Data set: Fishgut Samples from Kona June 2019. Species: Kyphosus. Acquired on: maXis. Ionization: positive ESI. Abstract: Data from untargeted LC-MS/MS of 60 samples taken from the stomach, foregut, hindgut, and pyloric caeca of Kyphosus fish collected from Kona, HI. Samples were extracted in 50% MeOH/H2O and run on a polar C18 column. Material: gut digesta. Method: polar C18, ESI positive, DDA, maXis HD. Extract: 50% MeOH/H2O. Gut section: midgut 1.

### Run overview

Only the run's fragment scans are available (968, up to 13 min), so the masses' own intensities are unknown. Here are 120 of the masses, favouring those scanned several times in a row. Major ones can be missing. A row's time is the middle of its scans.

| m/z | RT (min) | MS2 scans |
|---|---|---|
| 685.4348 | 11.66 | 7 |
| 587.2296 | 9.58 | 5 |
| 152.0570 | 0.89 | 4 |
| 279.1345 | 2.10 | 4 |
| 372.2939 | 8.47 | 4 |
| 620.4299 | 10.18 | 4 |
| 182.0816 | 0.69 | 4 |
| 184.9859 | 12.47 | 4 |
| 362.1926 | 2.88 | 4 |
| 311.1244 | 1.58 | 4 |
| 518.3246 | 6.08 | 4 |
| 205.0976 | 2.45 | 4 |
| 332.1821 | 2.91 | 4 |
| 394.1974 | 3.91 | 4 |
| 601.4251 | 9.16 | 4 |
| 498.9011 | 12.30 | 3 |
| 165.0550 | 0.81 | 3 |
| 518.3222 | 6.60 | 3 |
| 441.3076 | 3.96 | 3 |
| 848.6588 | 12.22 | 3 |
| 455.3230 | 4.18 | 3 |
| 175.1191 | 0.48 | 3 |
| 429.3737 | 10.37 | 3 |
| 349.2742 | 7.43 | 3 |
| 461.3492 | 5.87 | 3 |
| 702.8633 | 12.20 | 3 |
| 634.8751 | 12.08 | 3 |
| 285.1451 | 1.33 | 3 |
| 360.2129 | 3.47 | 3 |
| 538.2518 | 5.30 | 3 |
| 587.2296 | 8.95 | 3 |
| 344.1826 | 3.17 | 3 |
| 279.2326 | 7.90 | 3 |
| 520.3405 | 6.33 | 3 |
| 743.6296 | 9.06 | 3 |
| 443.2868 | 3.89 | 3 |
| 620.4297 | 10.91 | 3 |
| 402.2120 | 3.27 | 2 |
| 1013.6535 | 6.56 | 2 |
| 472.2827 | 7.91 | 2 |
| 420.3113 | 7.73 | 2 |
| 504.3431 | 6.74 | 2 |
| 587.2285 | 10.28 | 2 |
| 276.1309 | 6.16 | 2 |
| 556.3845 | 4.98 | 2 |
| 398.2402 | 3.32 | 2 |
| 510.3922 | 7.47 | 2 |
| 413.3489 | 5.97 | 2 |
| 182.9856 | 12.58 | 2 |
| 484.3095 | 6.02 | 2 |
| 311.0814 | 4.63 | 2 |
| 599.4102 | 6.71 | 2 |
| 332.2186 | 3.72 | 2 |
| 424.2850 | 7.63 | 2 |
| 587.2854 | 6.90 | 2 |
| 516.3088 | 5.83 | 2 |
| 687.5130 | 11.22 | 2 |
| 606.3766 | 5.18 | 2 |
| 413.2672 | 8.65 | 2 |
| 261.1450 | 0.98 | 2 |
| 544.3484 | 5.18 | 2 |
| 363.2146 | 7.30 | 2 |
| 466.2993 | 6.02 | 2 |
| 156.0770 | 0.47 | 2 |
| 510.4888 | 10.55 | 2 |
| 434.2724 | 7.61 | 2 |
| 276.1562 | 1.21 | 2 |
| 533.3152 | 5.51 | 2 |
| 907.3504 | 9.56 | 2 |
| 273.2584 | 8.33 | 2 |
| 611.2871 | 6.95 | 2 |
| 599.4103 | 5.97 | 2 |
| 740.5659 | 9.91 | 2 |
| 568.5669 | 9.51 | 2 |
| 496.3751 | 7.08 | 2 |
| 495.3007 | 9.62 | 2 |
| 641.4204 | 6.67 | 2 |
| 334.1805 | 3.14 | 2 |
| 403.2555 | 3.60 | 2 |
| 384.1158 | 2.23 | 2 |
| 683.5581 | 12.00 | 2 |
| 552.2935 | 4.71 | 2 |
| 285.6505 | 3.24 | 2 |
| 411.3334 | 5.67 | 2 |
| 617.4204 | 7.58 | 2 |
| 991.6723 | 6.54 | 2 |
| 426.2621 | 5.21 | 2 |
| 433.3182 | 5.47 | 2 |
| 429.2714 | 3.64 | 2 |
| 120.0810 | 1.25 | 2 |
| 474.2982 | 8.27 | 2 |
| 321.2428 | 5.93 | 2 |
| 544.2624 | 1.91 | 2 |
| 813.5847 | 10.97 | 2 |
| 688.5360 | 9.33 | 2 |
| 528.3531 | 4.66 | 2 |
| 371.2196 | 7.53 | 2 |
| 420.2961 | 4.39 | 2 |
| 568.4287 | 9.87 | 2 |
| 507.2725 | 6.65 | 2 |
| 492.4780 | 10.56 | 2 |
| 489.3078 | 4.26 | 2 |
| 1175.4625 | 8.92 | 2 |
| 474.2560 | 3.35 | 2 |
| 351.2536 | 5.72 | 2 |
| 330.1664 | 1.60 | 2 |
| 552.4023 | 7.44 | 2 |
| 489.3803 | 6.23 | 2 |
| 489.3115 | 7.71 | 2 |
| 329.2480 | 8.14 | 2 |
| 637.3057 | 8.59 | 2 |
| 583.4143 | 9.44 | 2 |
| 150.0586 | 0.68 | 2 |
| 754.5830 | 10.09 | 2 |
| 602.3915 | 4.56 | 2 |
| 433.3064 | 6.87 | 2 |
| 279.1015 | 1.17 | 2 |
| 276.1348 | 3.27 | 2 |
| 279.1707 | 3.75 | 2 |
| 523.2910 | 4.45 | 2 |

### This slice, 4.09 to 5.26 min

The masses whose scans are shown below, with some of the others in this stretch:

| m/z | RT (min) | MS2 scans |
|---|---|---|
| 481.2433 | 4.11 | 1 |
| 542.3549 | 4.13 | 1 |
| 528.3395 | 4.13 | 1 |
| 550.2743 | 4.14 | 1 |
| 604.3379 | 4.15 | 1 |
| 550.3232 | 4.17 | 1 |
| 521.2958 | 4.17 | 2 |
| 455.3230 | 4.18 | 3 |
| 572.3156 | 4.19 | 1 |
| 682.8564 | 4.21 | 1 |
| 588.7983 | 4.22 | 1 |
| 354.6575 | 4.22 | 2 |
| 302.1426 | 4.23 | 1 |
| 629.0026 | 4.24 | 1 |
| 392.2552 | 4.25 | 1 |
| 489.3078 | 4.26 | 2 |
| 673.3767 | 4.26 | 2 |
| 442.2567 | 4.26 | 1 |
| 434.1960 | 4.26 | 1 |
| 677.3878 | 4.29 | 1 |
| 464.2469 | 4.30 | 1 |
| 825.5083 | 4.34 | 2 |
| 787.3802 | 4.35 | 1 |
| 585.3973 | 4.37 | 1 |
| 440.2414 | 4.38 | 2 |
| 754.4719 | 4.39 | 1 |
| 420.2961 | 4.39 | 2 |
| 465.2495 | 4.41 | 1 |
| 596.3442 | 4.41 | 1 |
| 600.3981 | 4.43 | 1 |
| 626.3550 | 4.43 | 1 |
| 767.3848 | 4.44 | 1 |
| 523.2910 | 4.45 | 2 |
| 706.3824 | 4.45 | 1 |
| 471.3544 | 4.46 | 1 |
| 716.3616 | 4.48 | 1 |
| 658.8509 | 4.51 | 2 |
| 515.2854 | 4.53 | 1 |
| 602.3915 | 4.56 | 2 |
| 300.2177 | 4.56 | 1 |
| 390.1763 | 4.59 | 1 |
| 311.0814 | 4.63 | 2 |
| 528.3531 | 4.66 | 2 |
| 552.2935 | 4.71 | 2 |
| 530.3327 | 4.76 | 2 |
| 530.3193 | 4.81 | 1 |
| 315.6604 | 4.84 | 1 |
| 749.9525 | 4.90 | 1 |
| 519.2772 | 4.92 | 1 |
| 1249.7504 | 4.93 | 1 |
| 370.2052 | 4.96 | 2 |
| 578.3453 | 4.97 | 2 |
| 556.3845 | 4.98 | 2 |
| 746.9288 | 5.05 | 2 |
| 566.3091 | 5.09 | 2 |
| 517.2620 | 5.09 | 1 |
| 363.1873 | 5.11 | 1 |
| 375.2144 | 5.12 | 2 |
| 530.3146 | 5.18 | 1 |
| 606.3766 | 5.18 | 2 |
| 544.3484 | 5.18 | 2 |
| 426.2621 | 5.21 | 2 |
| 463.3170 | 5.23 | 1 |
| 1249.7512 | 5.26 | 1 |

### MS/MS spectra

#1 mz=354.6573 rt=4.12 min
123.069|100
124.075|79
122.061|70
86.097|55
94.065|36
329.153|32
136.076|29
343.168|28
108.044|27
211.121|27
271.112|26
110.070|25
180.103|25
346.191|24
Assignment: Small ions: 136.076 C8H10NO+, 86.097 C5H12N+.

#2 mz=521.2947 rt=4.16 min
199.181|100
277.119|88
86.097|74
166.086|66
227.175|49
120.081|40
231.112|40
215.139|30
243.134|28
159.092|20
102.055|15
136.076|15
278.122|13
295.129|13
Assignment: Likely formula C26H40N4O7 ([M+H]+, ion C26H41N4O7+).
Chance of each structure for C26H40N4O7 [M+H]+: CCC(C)C(N)C(=O)NC(C(=O)NC(CCC(=O)O)C(=O)NC(Cc1ccccc1)C(=O)O)C(C)CC (in silico) 0.11 | CCC(C)C(N)C(=O)NC(CC(C)C)C(=O)NC(CCC(=O)O)C(=O)NC(Cc1ccccc1)C(=O)O (in silico) 0.04 | CCC(C)C(NC(=O)C(N)CC(C)C)C(=O)NC(CCC(=O)O)C(=O)NC(Cc1ccccc1)C(=O)O (in silico) 0.04 | none of these 0.81
Peak formulas, by exact mass: 295.129 C14H19N2O5+ | 277.119 C14H17N2O4+ | 243.134 C11H19N2O4+ | 231.112 C13H15N2O2+ | 227.175 C12H23N2O2+ | 215.139 C10H19N2O3+ | 199.181 C11H23N2O+ | 166.086 C9H12NO2+ | 159.092 C10H11N2+ | 136.076 C8H10NO+ | 120.081 C8H10N+ | 102.055 C4H8NO2+ | 86.097 C5H12N+

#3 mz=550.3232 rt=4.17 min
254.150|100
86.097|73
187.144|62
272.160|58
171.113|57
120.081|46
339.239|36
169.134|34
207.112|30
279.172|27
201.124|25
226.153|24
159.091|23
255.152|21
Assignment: Likely formula C27H43N5O7 ([M+H]+, ion C27H44N5O7+). Likely class: Polypeptides.
Peak formulas, by exact mass: 279.172 C15H23N2O3+ | 272.160 C12H22N3O4+ | 254.150 C12H20N3O3+ | 207.112 C11H15N2O2+ | 201.124 C9H17N2O3+ | 187.144 C9H19N2O2+ | 171.113 C8H15N2O2+ | 169.134 C9H17N2O+ | 120.081 C8H10N+ | 86.097 C5H12N+

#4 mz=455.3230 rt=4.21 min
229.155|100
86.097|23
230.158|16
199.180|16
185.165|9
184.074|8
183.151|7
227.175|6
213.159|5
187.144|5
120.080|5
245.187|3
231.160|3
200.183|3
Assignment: Composition C23H43N4O5+; not identified further. Likely class: Polypeptides.
Peak formulas, by exact mass: 229.155 C11H21N2O3+ | 227.175 C12H23N2O2+ | 213.159 C11H21N2O2+ | 199.180 C11H23N2O+ | 187.144 C9H19N2O2+ | 185.165 C10H21N2O+ | 120.080 C8H10N+ | 86.097 C5H12N+

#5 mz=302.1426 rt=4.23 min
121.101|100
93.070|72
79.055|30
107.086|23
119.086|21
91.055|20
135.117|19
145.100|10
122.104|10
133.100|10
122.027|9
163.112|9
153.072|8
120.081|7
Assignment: Best ion formula, uncertain: C14H24NO4S+.
Peak formulas, by exact mass: 163.112 C11H15O+ | 145.100 C11H13+ | 135.117 C10H15+ | 122.027 C3H8NO2S+ | 121.101 C9H13+ | 120.081 C8H10N+ | 119.086 C9H11+ | 107.086 C8H11+ | 93.070 C7H9+ | 91.055 C7H7+ | 79.055 C6H7+

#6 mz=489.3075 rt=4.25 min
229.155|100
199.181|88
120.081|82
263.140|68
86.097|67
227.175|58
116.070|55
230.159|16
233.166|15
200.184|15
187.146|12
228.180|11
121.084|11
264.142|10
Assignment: Likely formula C26H40N4O5 ([M+H]+, ion C26H41N4O5+).
Peak formulas, by exact mass: 263.140 C14H19N2O3+ | 229.155 C11H21N2O3+ | 227.175 C12H23N2O2+ | 199.181 C11H23N2O+ | 120.081 C8H10N+ | 116.070 C5H10NO2+ | 86.097 C5H12N+

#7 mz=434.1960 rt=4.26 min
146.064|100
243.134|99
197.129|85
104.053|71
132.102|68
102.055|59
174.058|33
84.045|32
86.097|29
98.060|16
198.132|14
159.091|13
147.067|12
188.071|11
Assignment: Likely formula C18H31N3O7S ([M+H]+, ion C18H32N3O7S+). Likely class: Carboxylic acids and derivatives.
Chance of each structure for C18H31N3O7S [M+H]+: CSCCC(NC(C)=O)C(=O)NC(CCC(=O)O)C(=O)NC(CC(C)C)C(=O)O (in silico) 0.17 | CCC(C)C(NC(=O)C(CCC(=O)O)NC(=O)C(CCSC)NC(C)=O)C(=O)O (in silico) 0.04 | none of these 0.79
Peak formulas, by exact mass: 243.134 C11H19N2O4+ | 197.129 C10H17N2O2+ | 188.071 C11H10NO2+ | 174.058 C7H12NO2S+ | 146.064 C6H12NOS+ | 132.102 C6H14NO2+ | 104.053 C4H10NS+ | 102.055 C4H8NO2+ | 98.060 C5H8NO+ | 86.097 C5H12N+ | 84.045 C4H6NO+

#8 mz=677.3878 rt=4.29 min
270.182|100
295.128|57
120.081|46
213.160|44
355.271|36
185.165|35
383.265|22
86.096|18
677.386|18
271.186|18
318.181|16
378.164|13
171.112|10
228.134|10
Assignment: Likely formula C33H52N6O9 ([M+H]+, ion C33H53N6O9+).
Peak formulas, by exact mass: 677.386 C33H53N6O9+ (precursor) | 355.271 C18H35N4O3+ | 318.181 C17H24N3O3+ | 270.182 C13H24N3O3+ | 228.134 C10H18N3O3+ | 213.160 C11H21N2O2+ | 185.165 C10H21N2O+ | 120.081 C8H10N+ | 86.096 C5H12N+

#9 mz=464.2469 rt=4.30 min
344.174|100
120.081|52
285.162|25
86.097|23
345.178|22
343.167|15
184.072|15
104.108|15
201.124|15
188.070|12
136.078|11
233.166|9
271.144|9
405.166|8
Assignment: Small ions: 120.081 C8H10N+, 104.108 C5H14NO+, 86.097 C5H12N+.

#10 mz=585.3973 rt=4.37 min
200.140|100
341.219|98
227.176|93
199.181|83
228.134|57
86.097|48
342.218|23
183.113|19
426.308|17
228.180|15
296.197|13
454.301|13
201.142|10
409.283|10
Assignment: Likely formula C28H52N6O7 ([M+H]+, ion C28H53N6O7+).
Peak formulas, by exact mass: 426.308 C21H40N5O4+ | 409.283 C21H37N4O4+ | 341.219 C16H29N4O4+ | 296.197 C15H26N3O3+ | 228.134 C10H18N3O3+ | 227.176 C12H23N2O2+ | 200.140 C9H18N3O2+ | 199.181 C11H23N2O+ | 183.113 C9H15N2O2+ | 86.097 C5H12N+

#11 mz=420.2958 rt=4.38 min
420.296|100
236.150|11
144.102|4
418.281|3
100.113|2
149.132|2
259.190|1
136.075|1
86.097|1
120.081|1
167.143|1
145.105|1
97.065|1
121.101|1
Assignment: Best formula C21H41NO7 as [M+H]+; not identified further.
Peak formulas, by exact mass: 420.296 C21H42NO7+ (precursor) | 236.150 C10H22NO5+ | 167.143 C11H19O+ | 149.132 C11H17+ | 144.102 C7H14NO2+ | 121.101 C9H13+ | 120.081 C8H10N+ | 100.113 C6H14N+ | 97.065 C6H9O+ | 86.097 C5H12N+

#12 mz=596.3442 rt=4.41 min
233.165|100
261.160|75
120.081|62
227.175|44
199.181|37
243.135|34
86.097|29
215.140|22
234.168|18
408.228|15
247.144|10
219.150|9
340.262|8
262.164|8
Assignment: Best ion formula, uncertain: C32H46N5O6+.
Chance of each structure for C32H45N5O6 [M+H]+: CCC(C)C(NC(=O)C(NC(=O)C(N)Cc1ccccc1)C(C)C)C(=O)NC(Cc1ccccc1)C(=O)NC(C)C(=O)O 0.07 | CCC(C)C(NC(=O)CNC(=O)C(Cc1ccccc1)NC(=O)C(CC(C)C)NC(=O)C(N)Cc1ccccc1)C(=O)O (in silico) 0.05 | CC(C)CC(NC(=O)C(Cc1ccccc1)NC(=O)C(NC(=O)C(N)Cc1ccccc1)C(C)C)C(=O)NC(C)C(=O)O 0.05 | CC(C)CC(NC(=O)C(N)Cc1ccccc1)C(=O)NC(Cc1ccccc1)C(=O)NC(C)C(=O)NC(C(=O)O)C(C)C 0.04 | none of these 0.79
Peak formulas, by exact mass: 408.228 C24H30N3O3+ | 261.160 C15H21N2O2+ | 243.135 C11H19N2O4+ | 233.165 C14H21N2O+ | 227.175 C12H23N2O2+ | 219.150 C13H19N2O+ | 215.140 C10H19N2O3+ | 199.181 C11H23N2O+ | 120.081 C8H10N+ | 86.097 C5H12N+

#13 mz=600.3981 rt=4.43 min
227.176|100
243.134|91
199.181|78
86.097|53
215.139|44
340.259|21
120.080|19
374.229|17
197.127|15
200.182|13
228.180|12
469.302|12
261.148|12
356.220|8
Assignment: Likely formula C29H53N5O8 ([M+H]+, ion C29H54N5O8+).
Peak formulas, by exact mass: 469.302 C23H41N4O6+ | 374.229 C17H32N3O6+ | 356.220 C17H30N3O5+ | 340.259 C18H34N3O3+ | 261.148 C16H21O3+ | 243.134 C11H19N2O4+ | 227.176 C12H23N2O2+ | 215.139 C10H19N2O3+ | 199.181 C11H23N2O+ | 197.127 C8H15N5O+• | 120.080 C8H10N+ | 86.097 C5H12N+

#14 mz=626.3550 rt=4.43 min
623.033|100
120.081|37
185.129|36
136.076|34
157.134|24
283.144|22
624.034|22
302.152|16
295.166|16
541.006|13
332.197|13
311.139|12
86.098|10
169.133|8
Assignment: Small ions: 157.134 C8H17N2O+, 136.076 C8H10NO+, 120.081 C8H10N+.

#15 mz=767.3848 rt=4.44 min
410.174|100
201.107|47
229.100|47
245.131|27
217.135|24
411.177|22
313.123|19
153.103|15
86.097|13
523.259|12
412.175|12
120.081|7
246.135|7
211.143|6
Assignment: Likely formula C36H58N6O8S2 ([M+H]+, ion C36H59N6O8S2+).
Peak formulas, by exact mass: 229.100 C10H17N2O2S+ | 201.107 C9H17N2OS+ | 153.103 C8H13N2O+ | 120.081 C8H10N+ | 86.097 C5H12N+

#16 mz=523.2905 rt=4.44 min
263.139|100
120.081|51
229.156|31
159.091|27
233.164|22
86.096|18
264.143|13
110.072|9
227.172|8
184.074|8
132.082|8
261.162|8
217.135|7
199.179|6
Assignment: Likely formula C29H38N4O5 ([M+H]+, ion C29H39N4O5+).
Chance of each structure for C29H38N4O5 [M+H]+: CCC(C)C(NC(=O)C(N)Cc1ccccc1)C(=O)N1CCCC1C(=O)NC(Cc1ccccc1)C(=O)O (in silico) 0.10 | CC(C)CC(NC(=O)C(N)Cc1ccccc1)C(=O)N1CCCC1C(=O)NC(Cc1ccccc1)C(=O)O (in silico) 0.09 | none of these 0.81
Peak formulas, by exact mass: 263.139 C14H19N2O3+ | 233.164 C14H21N2O+ | 229.156 C11H21N2O3+ | 159.091 C10H11N2+ | 120.081 C8H10N+ | 110.072 C5H8N3+ | 86.096 C5H12N+

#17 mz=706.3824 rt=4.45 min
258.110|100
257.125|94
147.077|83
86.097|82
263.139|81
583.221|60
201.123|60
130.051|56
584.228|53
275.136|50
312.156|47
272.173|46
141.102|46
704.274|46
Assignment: Small ions: 147.077 C5H11N2O3+, 86.097 C5H12N+.

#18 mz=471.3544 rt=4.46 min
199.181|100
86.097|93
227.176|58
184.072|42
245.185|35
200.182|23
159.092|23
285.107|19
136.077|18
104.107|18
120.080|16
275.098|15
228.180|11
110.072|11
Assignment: Ranked ion formulas (unconfirmed): C24H47N4O5+ 0.10. Small ions: 159.092 C10H11N2+, 104.107 C5H14NO+, 86.097 C5H12N+.

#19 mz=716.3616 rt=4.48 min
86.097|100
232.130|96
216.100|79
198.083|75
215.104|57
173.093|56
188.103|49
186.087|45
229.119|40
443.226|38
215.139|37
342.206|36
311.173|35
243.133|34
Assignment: Small ions: 86.097 C5H12N+.

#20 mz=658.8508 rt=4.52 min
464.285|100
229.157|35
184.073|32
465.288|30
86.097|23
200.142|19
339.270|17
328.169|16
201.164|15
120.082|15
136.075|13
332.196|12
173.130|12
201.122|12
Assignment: Small ions: 120.082 C8H10N+, 86.097 C5H12N+.

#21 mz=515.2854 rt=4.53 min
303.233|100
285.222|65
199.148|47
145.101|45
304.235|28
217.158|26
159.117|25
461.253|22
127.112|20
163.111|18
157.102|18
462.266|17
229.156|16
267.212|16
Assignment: Composition C26H43O10+; not identified further.
Peak formulas, by exact mass: 461.253 C26H37O7+ loss of 3 H2O | 303.233 C20H31O2+ | 285.222 C20H29O+ | 267.212 C20H27+ | 199.148 C15H19+ | 163.111 C11H15O+ | 159.117 C12H15+ | 157.102 C12H13+ | 145.101 C11H13+ | 127.112 C8H15O+

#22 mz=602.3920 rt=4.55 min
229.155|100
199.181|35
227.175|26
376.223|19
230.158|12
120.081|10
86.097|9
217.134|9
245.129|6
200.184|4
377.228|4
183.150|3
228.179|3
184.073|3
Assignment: Likely formula C32H51N5O6 ([M+H]+, ion C32H52N5O6+).
Peak formulas, by exact mass: 376.223 C20H30N3O4+ | 245.129 C14H17N2O2+ | 229.155 C11H21N2O3+ | 227.175 C12H23N2O2+ | 217.134 C13H17N2O+ | 199.181 C11H23N2O+ | 120.081 C8H10N+ | 86.097 C5H12N+

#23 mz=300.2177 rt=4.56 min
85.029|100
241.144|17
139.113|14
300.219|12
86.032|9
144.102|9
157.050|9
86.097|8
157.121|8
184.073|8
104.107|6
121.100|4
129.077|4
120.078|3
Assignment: acylcarnitine; CAR 9:1; C16H29NO4; [M+H]+. Double-bond position and branching are not determined.
Peak formulas, by exact mass: 300.219 C16H30NO4+ (precursor) | 241.144 C13H21O4+ loss of C3H9N | 157.050 C7H9O4+ | 144.102 C7H14NO2+ | 139.113 C9H15O+ | 104.107 C5H14NO+ | 86.097 C5H12N+ | 85.029 C4H5O2+

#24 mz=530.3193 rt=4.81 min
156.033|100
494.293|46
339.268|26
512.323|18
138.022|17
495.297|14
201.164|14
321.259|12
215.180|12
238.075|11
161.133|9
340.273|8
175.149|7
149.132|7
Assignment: Small ions: 161.133 C12H17+, 149.132 C11H17+.

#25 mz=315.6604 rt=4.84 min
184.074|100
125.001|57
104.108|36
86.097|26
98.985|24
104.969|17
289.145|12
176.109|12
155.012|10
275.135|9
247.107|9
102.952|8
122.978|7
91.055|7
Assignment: Small ions: 104.108 C5H14NO+, 86.097 C5H12N+.

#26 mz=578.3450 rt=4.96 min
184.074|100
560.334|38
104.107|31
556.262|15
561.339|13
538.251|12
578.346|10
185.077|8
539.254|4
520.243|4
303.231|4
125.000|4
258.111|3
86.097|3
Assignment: A weak lead: LPC 20:3;O2, C28H52NO9P, [M+H]+.
Peak formulas, by exact mass: 578.346 C28H53NO9P+ (precursor) | 560.334 C28H51NO8P+ loss of H2O | 184.074 C5H15NO4P+ | 104.107 C5H14NO+

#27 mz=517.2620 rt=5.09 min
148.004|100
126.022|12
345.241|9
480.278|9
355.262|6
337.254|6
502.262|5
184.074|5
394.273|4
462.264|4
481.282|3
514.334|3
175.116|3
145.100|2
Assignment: Best ion formula, uncertain: C21H37N6O9+. The call may need more than this one scan.
Peak formulas, by exact mass: 345.241 C18H29N6O+

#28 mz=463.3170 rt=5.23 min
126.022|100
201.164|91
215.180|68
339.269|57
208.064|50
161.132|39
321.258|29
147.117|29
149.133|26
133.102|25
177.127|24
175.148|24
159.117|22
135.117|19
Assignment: Best ion formula, uncertain: C26H43N2O5+. A better scan would help confirm this.
Peak formulas, by exact mass: 339.269 C24H35O+ | 321.258 C24H33+ | 215.180 C16H23+ | 208.064 C13H8N2O+• | 201.164 C15H21+ | 177.127 C12H17O+ | 175.148 C13H19+ | 161.132 C12H17+ | 159.117 C12H15+ | 149.133 C11H17+ | 147.117 C11H15+ | 135.117 C10H15+ | 133.102 C10H13+

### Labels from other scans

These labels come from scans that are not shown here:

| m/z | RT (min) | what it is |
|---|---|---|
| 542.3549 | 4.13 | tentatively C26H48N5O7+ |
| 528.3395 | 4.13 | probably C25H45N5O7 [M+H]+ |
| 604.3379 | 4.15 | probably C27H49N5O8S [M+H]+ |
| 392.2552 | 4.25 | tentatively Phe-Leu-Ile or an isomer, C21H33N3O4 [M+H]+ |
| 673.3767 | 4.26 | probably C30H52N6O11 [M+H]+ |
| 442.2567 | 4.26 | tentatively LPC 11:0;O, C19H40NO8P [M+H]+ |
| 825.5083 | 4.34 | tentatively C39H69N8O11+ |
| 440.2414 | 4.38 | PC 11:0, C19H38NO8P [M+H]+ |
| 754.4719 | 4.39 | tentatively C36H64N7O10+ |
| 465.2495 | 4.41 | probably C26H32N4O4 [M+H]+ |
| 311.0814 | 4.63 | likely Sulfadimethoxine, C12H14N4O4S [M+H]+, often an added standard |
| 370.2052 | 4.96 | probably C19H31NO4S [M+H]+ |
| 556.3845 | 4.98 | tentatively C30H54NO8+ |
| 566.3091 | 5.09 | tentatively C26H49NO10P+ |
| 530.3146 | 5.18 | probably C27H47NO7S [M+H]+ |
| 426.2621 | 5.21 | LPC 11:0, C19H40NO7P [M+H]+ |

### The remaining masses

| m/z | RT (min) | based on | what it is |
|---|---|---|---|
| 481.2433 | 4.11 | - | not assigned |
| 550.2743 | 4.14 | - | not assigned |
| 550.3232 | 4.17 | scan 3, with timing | probably C27H43N5O7 [M+H]+, though it may just be [M+Na]+ of the molecule that gives 528.3395 (C25H45N5O7) |
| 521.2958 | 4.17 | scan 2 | probably C26H40N4O7 [M+H]+ |
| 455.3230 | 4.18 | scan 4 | C23H43N4O5+ |
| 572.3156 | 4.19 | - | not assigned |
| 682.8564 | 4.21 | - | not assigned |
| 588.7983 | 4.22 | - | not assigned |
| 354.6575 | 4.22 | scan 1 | not assigned |
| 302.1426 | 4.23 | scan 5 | tentatively C14H24NO4S+ |
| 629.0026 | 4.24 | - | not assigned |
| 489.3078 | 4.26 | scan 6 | probably C26H40N4O5 [M+H]+ |
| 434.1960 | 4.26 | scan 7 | probably C18H31N3O7S [M+H]+ |
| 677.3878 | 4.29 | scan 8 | probably C33H52N6O9 [M+H]+ |
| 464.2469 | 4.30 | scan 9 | not assigned |
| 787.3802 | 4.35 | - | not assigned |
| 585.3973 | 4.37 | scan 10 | probably C28H52N6O7 [M+H]+ |
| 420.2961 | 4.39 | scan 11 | probably C21H41NO7 [M+H]+ |
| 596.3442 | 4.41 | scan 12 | tentatively C32H46N5O6+ |
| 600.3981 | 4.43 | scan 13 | probably C29H53N5O8 [M+H]+ |
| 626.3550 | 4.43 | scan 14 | not assigned |
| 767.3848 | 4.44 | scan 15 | probably C36H58N6O8S2 [M+H]+ |
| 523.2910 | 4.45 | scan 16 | probably C29H38N4O5 [M+H]+ |
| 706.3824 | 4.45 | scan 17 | not assigned |
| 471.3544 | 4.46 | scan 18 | not assigned |
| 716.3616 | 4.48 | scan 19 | not assigned |
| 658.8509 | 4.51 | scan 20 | not assigned |
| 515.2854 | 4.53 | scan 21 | C26H43O10+ |
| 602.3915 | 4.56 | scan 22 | probably C32H51N5O6 [M+H]+ |
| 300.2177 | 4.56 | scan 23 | CAR 9:1, C16H29NO4 [M+H]+ |
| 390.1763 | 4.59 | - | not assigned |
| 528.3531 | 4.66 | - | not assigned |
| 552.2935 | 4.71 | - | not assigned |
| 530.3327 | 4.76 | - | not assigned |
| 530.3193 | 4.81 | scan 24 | not assigned |
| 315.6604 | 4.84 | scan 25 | not assigned |
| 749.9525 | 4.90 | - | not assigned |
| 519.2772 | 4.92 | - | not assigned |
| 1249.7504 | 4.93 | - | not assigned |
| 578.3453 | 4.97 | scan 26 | tentatively LPC 20:3;O2, C28H52NO9P [M+H]+ |
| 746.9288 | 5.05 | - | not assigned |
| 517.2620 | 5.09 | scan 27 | tentatively C21H37N6O9+ |
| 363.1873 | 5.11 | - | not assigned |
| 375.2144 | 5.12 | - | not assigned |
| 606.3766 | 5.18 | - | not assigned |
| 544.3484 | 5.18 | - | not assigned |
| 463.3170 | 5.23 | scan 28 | tentatively C26H43N2O5+ |
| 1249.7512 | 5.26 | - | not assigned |